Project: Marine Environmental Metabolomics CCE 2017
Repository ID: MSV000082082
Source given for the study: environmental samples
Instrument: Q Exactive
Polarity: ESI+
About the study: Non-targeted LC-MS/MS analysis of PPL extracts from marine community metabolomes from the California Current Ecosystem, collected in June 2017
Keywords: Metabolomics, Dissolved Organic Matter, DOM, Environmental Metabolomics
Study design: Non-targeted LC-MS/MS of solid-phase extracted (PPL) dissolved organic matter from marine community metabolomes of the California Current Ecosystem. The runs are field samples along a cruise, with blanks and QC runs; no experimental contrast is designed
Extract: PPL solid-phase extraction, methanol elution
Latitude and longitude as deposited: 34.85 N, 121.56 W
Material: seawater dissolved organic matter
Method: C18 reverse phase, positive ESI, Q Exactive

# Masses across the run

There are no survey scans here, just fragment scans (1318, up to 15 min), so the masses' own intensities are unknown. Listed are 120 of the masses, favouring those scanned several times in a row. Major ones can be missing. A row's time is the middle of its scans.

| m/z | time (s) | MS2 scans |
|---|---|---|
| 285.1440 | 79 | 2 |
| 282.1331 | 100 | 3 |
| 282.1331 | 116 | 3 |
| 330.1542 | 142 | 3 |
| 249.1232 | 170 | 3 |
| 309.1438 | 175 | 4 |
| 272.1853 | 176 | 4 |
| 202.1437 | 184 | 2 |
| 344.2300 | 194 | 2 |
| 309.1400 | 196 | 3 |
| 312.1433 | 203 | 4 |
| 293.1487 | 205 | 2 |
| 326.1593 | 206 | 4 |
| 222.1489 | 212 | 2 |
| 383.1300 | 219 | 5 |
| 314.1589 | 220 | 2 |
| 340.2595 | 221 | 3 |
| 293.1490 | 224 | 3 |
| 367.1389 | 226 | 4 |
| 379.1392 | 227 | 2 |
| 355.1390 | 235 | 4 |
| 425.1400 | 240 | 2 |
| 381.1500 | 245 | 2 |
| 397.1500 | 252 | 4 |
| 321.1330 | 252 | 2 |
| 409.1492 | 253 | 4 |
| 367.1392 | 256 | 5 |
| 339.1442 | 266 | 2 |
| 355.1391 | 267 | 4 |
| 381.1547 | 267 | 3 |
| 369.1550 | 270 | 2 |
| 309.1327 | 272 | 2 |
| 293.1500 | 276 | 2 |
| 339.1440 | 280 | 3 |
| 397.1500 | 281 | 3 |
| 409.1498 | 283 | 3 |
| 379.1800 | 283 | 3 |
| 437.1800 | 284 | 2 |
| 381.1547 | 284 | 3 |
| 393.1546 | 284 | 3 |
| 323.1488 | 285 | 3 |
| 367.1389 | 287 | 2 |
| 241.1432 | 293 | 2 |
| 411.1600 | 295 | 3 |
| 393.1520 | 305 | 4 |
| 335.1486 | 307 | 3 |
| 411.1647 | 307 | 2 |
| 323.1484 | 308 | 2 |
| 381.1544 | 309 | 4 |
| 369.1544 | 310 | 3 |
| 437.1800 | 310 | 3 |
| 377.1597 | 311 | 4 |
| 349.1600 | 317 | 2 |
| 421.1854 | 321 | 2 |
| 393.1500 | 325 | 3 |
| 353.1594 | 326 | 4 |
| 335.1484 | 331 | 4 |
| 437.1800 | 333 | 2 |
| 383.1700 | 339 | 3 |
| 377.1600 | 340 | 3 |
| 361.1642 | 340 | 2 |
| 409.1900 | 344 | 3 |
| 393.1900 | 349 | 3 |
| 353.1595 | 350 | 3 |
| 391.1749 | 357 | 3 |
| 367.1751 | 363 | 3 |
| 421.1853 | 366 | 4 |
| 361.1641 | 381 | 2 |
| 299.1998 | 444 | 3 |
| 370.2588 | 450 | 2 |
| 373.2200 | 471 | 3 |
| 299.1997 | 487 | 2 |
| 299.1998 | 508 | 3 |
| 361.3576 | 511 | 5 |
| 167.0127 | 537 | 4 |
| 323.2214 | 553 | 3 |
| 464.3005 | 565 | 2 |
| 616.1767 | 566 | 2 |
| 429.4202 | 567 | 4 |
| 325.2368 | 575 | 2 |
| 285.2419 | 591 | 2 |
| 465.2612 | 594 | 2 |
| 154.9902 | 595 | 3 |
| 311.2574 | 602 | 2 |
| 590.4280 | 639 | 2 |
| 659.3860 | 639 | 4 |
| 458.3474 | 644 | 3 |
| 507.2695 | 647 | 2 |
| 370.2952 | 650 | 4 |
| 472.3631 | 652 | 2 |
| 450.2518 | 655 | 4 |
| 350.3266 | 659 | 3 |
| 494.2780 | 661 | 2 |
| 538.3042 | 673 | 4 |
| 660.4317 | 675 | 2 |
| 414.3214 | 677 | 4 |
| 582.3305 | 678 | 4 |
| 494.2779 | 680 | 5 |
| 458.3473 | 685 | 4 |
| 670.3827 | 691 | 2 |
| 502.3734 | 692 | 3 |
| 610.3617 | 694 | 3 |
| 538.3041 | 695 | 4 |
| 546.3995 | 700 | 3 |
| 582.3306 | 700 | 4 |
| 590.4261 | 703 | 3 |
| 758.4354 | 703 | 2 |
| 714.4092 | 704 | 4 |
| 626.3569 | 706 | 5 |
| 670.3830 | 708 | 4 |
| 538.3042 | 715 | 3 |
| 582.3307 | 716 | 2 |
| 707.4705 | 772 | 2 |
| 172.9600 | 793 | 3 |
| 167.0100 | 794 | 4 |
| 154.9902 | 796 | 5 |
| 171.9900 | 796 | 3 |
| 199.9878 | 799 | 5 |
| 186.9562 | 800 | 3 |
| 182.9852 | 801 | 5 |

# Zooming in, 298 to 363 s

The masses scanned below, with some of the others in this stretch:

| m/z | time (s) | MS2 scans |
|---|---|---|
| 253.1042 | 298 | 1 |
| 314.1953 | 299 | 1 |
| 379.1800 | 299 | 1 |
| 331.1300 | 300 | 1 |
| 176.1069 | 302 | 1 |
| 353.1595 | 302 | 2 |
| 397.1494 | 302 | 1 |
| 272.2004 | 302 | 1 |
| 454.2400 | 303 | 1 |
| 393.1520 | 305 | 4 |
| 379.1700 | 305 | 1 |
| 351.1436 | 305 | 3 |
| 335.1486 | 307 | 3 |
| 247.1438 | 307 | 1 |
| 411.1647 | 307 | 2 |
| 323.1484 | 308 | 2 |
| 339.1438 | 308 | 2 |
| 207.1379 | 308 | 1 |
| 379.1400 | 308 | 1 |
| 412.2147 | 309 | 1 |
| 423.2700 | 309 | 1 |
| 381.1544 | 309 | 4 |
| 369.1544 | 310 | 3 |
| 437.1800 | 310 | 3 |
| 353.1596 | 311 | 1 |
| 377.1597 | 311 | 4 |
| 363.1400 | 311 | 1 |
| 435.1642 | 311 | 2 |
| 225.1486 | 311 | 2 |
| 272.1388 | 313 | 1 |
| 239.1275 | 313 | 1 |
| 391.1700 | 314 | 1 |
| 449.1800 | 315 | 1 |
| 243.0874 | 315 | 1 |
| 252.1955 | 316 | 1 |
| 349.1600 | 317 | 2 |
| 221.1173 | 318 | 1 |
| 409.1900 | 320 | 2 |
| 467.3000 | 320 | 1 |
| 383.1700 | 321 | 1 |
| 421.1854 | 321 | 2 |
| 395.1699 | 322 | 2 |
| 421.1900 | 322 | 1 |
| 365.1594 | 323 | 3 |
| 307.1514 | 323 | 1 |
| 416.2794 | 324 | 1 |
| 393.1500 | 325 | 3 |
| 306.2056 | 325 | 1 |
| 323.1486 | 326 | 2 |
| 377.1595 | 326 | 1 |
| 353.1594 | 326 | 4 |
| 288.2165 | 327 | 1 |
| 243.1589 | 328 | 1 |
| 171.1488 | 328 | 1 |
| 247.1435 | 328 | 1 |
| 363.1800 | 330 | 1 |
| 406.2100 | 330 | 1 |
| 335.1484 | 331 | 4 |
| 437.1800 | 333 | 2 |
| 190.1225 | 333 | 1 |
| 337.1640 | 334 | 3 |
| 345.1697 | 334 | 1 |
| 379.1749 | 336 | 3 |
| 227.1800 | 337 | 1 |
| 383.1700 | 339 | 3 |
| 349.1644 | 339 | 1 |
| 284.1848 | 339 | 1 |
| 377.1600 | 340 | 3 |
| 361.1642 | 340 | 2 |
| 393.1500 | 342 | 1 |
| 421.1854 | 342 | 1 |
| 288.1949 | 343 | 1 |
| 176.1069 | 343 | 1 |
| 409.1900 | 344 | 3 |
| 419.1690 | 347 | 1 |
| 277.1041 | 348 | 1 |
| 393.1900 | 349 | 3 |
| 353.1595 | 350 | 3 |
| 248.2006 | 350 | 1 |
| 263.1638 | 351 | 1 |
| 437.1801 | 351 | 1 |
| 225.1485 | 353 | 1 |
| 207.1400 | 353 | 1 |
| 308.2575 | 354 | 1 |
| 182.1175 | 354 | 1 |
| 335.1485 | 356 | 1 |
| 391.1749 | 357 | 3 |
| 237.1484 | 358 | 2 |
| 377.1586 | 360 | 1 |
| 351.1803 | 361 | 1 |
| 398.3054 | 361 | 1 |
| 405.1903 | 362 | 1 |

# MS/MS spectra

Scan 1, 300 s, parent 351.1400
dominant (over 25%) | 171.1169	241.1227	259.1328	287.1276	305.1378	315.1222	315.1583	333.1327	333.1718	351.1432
Probably not a sample metabolite as such: calcium adduct ion, CaC18H28O2Cl+.

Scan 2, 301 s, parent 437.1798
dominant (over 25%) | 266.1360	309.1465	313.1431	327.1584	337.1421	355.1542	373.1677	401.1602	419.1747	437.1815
Losses from the precursor: 2 H2O to 401.1602. C22H29O9+; most likely C22H28O9 as [M+H]+. No structure assigned.

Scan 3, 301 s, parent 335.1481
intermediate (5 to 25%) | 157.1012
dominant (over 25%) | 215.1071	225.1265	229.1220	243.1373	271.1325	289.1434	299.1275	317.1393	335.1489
Fragments: 317.1393 C18H21O5+, 299.1275 C18H19O4+, 289.1434 C17H21O4+, 271.1325 C17H19O3+, 243.1373 C16H19O2+, 229.1220 C15H17O2+. The ion is C18H23O6+.

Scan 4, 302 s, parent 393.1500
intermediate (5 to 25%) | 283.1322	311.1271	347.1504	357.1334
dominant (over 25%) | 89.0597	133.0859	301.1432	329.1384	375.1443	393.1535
Small ions: 133.0859 C6H13O3+, 89.0597 C4H9O2+. Possible markers: 133.0859 (polyethylene glycol unit), 89.0597 (polyethylene glycol unit).

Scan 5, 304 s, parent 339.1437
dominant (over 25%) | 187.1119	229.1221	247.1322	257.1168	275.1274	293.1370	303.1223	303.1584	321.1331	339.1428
C17H23O7+; most likely C17H22O7 as [M+H]+. No structure assigned.

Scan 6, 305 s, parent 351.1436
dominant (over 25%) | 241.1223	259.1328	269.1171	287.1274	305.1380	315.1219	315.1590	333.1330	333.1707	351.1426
The ion is C18H23O7+.

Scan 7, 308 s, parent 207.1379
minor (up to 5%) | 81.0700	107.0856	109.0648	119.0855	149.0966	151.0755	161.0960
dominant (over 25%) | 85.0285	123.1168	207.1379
Fragment formulas: 123.1168 C9H15+, 85.0285 C4H5O2+. The ion is C13H19O2+.

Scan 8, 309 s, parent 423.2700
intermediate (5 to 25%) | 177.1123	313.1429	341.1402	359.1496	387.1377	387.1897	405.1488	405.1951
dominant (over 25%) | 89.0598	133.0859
Small ions: 133.0859 C6H13O3+, 89.0598 C4H9O2+. Possible markers: 133.0859 (polyethylene glycol unit), 89.0598 (polyethylene glycol unit).

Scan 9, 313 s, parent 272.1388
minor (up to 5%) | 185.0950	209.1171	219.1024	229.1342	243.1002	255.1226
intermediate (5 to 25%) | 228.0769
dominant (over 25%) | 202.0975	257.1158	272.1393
Level 4: C15H17N3O2 | [M+H]+.

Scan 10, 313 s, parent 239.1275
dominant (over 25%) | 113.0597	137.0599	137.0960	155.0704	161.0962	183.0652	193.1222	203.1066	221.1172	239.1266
The ion is C13H19O4+.

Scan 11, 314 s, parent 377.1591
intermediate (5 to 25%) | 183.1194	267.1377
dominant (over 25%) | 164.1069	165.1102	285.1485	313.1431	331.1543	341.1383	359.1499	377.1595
Assigned product ions: 359.1499 C20H23O6+, 331.1543 C19H23O5+, 313.1431 C19H21O4+. Ion formula probably C20H25O7+.

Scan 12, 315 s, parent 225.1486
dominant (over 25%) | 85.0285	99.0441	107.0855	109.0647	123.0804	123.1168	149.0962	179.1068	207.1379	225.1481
Assigned ions: 207.1379 C13H19O2+, 123.0804 C8H11O+, 99.0441 C5H7O2+, 85.0285 C4H5O2+. C13H21O3+; most likely C13H20O3 as [M+H]+. No structure assigned.

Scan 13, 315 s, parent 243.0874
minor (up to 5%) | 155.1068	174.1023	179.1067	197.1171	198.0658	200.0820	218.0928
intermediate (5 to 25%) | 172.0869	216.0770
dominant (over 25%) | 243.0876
[M+H]+ of C12H10N4O2. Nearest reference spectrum lumichrome, Cc1cc2nc3nc(O)nc(O)c3nc2cc1C; the fit is partial, so an isomer is as likely.

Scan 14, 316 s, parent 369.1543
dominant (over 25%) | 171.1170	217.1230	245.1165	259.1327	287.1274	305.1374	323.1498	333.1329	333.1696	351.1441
Assigned ions: 351.1441 C18H23O7+, 305.1374 C17H21O5+, 287.1274 C17H19O4+. C18H25O8+; most likely C18H24O8 as [M+H]+. No structure assigned.

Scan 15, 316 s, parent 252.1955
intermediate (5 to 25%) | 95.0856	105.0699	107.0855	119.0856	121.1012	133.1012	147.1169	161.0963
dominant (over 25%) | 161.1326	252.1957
The ion is C15H26NO2+.

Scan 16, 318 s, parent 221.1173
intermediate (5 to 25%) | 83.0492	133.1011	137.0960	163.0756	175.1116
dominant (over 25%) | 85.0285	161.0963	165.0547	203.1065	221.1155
The ion is C13H17O3+.

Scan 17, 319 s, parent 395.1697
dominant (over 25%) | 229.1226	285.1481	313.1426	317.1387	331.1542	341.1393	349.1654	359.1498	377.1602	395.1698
C20H27O8+; most likely C20H26O8 as [M+H]+. No structure assigned. Likely class: Prenol lipids.

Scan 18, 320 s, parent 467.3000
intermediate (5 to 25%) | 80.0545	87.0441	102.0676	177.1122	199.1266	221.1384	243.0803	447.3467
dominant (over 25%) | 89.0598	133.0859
Small ions: 133.0859 C6H13O3+, 89.0598 C4H9O2+, 87.0441 C4H7O2+. Possible markers: 133.0859 (polyethylene glycol unit), 89.0598 (polyethylene glycol unit). Candidate ion formulas, none certain: C26H43O7+ 0.41.

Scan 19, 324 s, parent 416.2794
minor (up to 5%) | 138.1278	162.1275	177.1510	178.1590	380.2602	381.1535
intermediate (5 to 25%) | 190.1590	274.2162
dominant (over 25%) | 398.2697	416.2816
C25H38NO4+; most likely C25H37NO4 as [M+H]+. No structure assigned.
Candidates for C25H37NO4 [M+H]+, with the chance of each: 9% Phomacin C, CC1=CC2C=C(C)C(C)C3C(CC(C)C)NC(=O)C23C(=O)C=CC(O)CC(CO)C1 | 4% Cytochrysin B, CC1=CC2C=C(C)C(C)C3C(CC(C)C)NC(=O)C23OC(=O)C=CC(O)CC(C)C1 | 87% not listed

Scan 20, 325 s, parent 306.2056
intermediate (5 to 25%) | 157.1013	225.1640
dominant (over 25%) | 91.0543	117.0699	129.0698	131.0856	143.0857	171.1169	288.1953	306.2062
Assigned ions: 288.1953 C18H26NO2+, 117.0699 C9H9+, 91.0543 C7H7+. Ion formula probably C18H28NO3+.

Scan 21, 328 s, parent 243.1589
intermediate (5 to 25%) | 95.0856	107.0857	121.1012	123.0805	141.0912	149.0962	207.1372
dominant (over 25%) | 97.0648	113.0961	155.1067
C13H23O4+; most likely C13H22O4 as [M+H]+. No structure assigned.

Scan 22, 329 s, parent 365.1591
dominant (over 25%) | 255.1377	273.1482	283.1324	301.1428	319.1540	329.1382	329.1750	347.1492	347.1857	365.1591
Assigned ions: 347.1492 C19H23O6+, 301.1428 C18H21O4+. The ion is C19H25O7+.

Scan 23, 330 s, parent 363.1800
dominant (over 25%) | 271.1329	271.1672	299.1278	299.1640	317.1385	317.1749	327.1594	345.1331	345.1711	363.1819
C20H27O6+; most likely C20H26O6 as [M+H]+. No structure assigned.

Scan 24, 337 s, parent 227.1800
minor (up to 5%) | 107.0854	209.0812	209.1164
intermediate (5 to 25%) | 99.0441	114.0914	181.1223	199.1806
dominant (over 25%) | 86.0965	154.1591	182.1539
No confident match or formula.

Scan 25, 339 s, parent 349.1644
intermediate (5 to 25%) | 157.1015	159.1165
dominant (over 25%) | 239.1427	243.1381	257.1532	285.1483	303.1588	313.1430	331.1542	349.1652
The ion is C19H25O6+.

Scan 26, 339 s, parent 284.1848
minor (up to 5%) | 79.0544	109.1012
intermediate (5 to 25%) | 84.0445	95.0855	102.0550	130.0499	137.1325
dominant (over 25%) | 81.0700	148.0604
Putatively N-geranyl-L-glutamic acid (C15H26NO4, [M]+): CC(C)=CCCC(C)=CC[NH2+]C(CCC(=O)O)C(=O)O

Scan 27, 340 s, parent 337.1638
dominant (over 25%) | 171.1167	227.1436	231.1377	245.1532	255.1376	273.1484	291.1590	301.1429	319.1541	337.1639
Fragment formulas: 319.1541 C18H23O5+, 273.1484 C17H21O3+. The ion is C18H25O6+.

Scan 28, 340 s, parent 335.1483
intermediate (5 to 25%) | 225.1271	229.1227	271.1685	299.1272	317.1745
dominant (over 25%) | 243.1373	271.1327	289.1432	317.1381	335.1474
The ion is C18H23O6+.

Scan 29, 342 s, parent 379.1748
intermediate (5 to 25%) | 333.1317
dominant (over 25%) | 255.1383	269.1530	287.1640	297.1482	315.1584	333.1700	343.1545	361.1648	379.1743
Fragment formulas: 361.1648 C20H25O6+, 343.1545 C20H23O5+, 333.1700 C19H25O5+, 315.1584 C19H23O4+. C20H27O7+; most likely C20H26O7 as [M+H]+. No structure assigned.

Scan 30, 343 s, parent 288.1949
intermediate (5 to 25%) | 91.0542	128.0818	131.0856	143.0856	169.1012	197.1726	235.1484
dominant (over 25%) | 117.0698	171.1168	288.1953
The ion is C18H26NO2+.

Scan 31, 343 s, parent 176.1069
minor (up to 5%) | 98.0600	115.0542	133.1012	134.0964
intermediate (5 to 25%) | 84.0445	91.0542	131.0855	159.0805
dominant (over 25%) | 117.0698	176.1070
C11H14NO+; most likely C11H13NO as [M+H]+. No structure assigned.
Candidates, with the chance of each: 16% O=C1CCC(Cc2ccccc2)N1 as [M+H]+ | 3% 4-amino-5-phenylpentanoic acid, NC(CCC(=O)O)Cc1ccccc1 as [M+H-H2O]+ | 81% not listed

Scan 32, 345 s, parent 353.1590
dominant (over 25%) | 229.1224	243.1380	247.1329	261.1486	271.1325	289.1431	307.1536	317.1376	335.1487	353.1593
C18H25O7+; most likely C18H24O7 as [M+H]+. No structure assigned.

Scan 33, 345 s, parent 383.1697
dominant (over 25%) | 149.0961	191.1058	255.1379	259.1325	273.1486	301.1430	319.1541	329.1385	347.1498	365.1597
C19H27O8+; most likely C19H26O8 as [M+H]+. No structure assigned.

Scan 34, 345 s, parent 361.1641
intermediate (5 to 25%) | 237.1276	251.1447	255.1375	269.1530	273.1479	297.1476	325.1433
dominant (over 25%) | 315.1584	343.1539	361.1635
The ion is C20H25O6+.

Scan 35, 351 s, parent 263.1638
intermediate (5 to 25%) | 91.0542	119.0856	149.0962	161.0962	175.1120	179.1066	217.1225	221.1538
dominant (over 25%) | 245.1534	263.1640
The ion is C16H23O3+.

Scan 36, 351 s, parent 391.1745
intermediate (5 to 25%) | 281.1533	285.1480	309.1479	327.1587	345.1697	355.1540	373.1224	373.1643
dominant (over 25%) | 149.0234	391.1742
The ion is C21H27O7+.

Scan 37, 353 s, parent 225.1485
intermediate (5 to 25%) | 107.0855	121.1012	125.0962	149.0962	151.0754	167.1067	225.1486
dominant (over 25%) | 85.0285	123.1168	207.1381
Assigned product ions: 207.1381 C13H19O2+, 151.0754 C9H11O2+, 125.0962 C8H13O+, 123.1168 C9H15+, 121.1012 C9H13+, 85.0285 C4H5O2+. C13H21O3+; most likely C13H20O3 as [M+H]+. No structure assigned.

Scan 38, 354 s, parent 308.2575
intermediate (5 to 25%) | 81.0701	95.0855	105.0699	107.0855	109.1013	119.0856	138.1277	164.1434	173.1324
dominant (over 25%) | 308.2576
Fragments: 164.1434 C11H18N+, 138.1277 C9H16N+, 119.0856 C9H11+, 107.0855 C8H11+. The ion is C19H34NO2+.

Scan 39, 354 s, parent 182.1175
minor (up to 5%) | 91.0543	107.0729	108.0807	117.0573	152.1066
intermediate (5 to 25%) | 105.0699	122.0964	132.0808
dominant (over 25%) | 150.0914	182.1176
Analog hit: 5-acetyl-2,6-dimethyl-2,3-dihydro-1H-pyridin-4-one | CC(=O)C1=C(C)NC(C)CC1=O | [M+H]+ | delta +14.0157 | +CH2. 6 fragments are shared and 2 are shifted. Ion C10H16NO2+, neutral C10H15NO2. Reads as one more CH2 (methylated form or homolog). The formula is firmer than the structure.

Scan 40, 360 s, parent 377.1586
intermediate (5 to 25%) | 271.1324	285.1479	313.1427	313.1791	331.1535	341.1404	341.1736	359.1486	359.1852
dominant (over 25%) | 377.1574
Fragments: 359.1486 C20H23O6+, 331.1535 C19H23O5+, 313.1427 C19H21O4+, 285.1479 C18H21O3+, 271.1324 C17H19O3+. The ion is C20H25O7+.

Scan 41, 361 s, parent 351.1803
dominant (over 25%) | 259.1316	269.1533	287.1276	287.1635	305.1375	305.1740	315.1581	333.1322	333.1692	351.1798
Assigned ions: 333.1692 C19H25O5+, 315.1581 C19H23O4+, 305.1375 C17H21O5+, 287.1635 C18H23O3+, 287.1276 C17H19O4+, 269.1533 C18H21O2+. C19H27O6+; most likely C19H26O6 as [M+H]+. No structure assigned.

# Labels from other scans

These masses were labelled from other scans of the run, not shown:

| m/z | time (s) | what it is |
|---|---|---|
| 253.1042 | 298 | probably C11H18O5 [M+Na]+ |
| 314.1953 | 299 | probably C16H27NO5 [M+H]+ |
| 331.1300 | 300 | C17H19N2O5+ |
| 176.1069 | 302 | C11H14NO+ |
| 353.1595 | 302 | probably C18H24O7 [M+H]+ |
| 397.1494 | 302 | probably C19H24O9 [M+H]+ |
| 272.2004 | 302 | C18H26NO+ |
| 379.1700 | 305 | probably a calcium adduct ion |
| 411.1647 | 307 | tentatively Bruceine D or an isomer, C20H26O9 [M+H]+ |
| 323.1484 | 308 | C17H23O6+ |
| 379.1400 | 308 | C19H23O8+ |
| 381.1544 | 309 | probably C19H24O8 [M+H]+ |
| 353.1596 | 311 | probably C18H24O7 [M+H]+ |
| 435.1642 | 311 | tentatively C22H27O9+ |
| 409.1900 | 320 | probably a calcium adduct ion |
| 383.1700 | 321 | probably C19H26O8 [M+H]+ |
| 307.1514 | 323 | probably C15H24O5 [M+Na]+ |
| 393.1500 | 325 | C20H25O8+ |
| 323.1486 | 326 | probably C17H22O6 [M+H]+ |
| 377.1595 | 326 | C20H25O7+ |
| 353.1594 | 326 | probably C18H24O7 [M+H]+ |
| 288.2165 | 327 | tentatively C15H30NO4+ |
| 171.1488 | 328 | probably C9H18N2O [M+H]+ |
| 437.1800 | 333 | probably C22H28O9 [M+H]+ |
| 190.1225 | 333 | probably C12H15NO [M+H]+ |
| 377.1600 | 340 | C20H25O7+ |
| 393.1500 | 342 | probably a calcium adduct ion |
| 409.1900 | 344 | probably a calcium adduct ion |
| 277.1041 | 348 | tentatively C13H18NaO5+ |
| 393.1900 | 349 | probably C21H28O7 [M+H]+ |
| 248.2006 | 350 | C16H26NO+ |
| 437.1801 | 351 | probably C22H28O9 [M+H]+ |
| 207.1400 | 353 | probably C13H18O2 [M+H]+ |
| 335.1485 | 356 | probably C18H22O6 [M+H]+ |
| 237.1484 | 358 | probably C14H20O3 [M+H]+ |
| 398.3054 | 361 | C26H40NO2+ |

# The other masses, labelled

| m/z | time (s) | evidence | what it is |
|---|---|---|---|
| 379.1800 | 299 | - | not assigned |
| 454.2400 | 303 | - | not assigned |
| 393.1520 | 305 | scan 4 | not assigned |
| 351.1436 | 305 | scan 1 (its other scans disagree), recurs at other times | probably a calcium adduct ion (perhaps background, or a peak's tail) |
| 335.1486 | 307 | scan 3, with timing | probably [M+H-H2O]+ of the molecule that gives 353.1596 (C18H24O7) |
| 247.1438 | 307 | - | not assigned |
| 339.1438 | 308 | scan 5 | probably C17H22O7 [M+H]+ |
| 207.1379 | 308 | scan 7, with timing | probably [M+H-H2O]+ of the molecule that gives 225.1486 (C13H20O3) |
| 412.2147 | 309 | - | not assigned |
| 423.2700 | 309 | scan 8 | not assigned |
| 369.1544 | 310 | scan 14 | probably C18H24O8 [M+H]+ |
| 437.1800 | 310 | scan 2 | probably C22H28O9 [M+H]+ |
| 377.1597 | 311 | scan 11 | tentatively C20H25O7+ |
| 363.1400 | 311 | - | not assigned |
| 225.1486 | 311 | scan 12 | probably C13H20O3 [M+H]+ |
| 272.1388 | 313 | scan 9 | probably C15H17N3O2 [M+H]+ |
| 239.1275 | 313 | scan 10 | C13H19O4+ |
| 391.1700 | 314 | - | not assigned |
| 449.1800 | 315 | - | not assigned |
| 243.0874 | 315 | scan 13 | tentatively lumichrome or an isomer, C12H10N4O2 [M+H]+ |
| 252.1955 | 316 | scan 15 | C15H26NO2+ |
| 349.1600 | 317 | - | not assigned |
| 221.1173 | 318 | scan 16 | C13H17O3+ |
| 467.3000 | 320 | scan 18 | not assigned |
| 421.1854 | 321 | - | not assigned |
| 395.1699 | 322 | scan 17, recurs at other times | probably C20H26O8 [M+H]+ (perhaps background, or a peak's tail) |
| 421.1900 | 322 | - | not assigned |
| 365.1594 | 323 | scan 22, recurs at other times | C19H25O7+ (perhaps background, or a peak's tail) |
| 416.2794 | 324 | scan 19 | probably C25H37NO4 [M+H]+ |
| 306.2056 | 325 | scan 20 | tentatively C18H28NO3+ |
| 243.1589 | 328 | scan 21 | probably C13H22O4 [M+H]+ |
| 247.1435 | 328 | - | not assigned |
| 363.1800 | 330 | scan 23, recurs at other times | probably C20H26O6 [M+H]+ (perhaps background, or a peak's tail) |
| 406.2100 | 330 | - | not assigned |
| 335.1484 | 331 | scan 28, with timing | probably [M+H-H2O]+ of the molecule that gives 353.1594 (C18H24O7) |
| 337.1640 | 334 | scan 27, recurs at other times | C18H25O6+ (perhaps background, or a peak's tail) |
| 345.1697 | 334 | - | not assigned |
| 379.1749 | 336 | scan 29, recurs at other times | probably C20H26O7 [M+H]+ (perhaps background, or a peak's tail) |
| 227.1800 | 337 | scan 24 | not assigned |
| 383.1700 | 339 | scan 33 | probably C19H26O8 [M+H]+ |
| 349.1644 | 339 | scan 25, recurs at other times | C19H25O6+ (perhaps background, or a peak's tail) |
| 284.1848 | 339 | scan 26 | putatively N-geranyl-L-glutamic acid, C15H26NO4 [M]+ |
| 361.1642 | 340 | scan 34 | C20H25O6+ |
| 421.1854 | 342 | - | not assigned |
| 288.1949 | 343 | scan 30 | C18H26NO2+ |
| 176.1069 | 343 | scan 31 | probably C11H13NO [M+H]+ |
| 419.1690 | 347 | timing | probably [M+H-H2O]+ of the molecule that gives 437.1801 (C22H28O9) |
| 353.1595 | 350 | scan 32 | probably C18H24O7 [M+H]+ |
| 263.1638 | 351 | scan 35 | C16H23O3+ |
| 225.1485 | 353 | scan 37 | probably C13H20O3 [M+H]+ |
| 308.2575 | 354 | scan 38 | C19H34NO2+ |
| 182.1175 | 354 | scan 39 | probably C10H15NO2 [M+H]+ |
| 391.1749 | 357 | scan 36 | C21H27O7+ |
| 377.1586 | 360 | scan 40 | C20H25O7+ |
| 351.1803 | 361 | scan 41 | probably C19H26O6 [M+H]+ |
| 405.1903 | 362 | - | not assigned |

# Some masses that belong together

- At 311 s, 2 masses probably come from one molecule, C18H24O7: 353.1596 [M+H]+ and 335.1486 [M+H-H2O]+.
- At 311 s, 2 masses probably come from one molecule, C13H20O3: 225.1486 [M+H]+ and 207.1379 [M+H-H2O]+.
- At 326 s, 2 masses probably come from one molecule, C18H24O7: 353.1594 [M+H]+ and 335.1484 [M+H-H2O]+.
- At 351 s, 2 masses probably come from one molecule, C22H28O9: 437.1801 [M+H]+ and 419.1690 [M+H-H2O]+.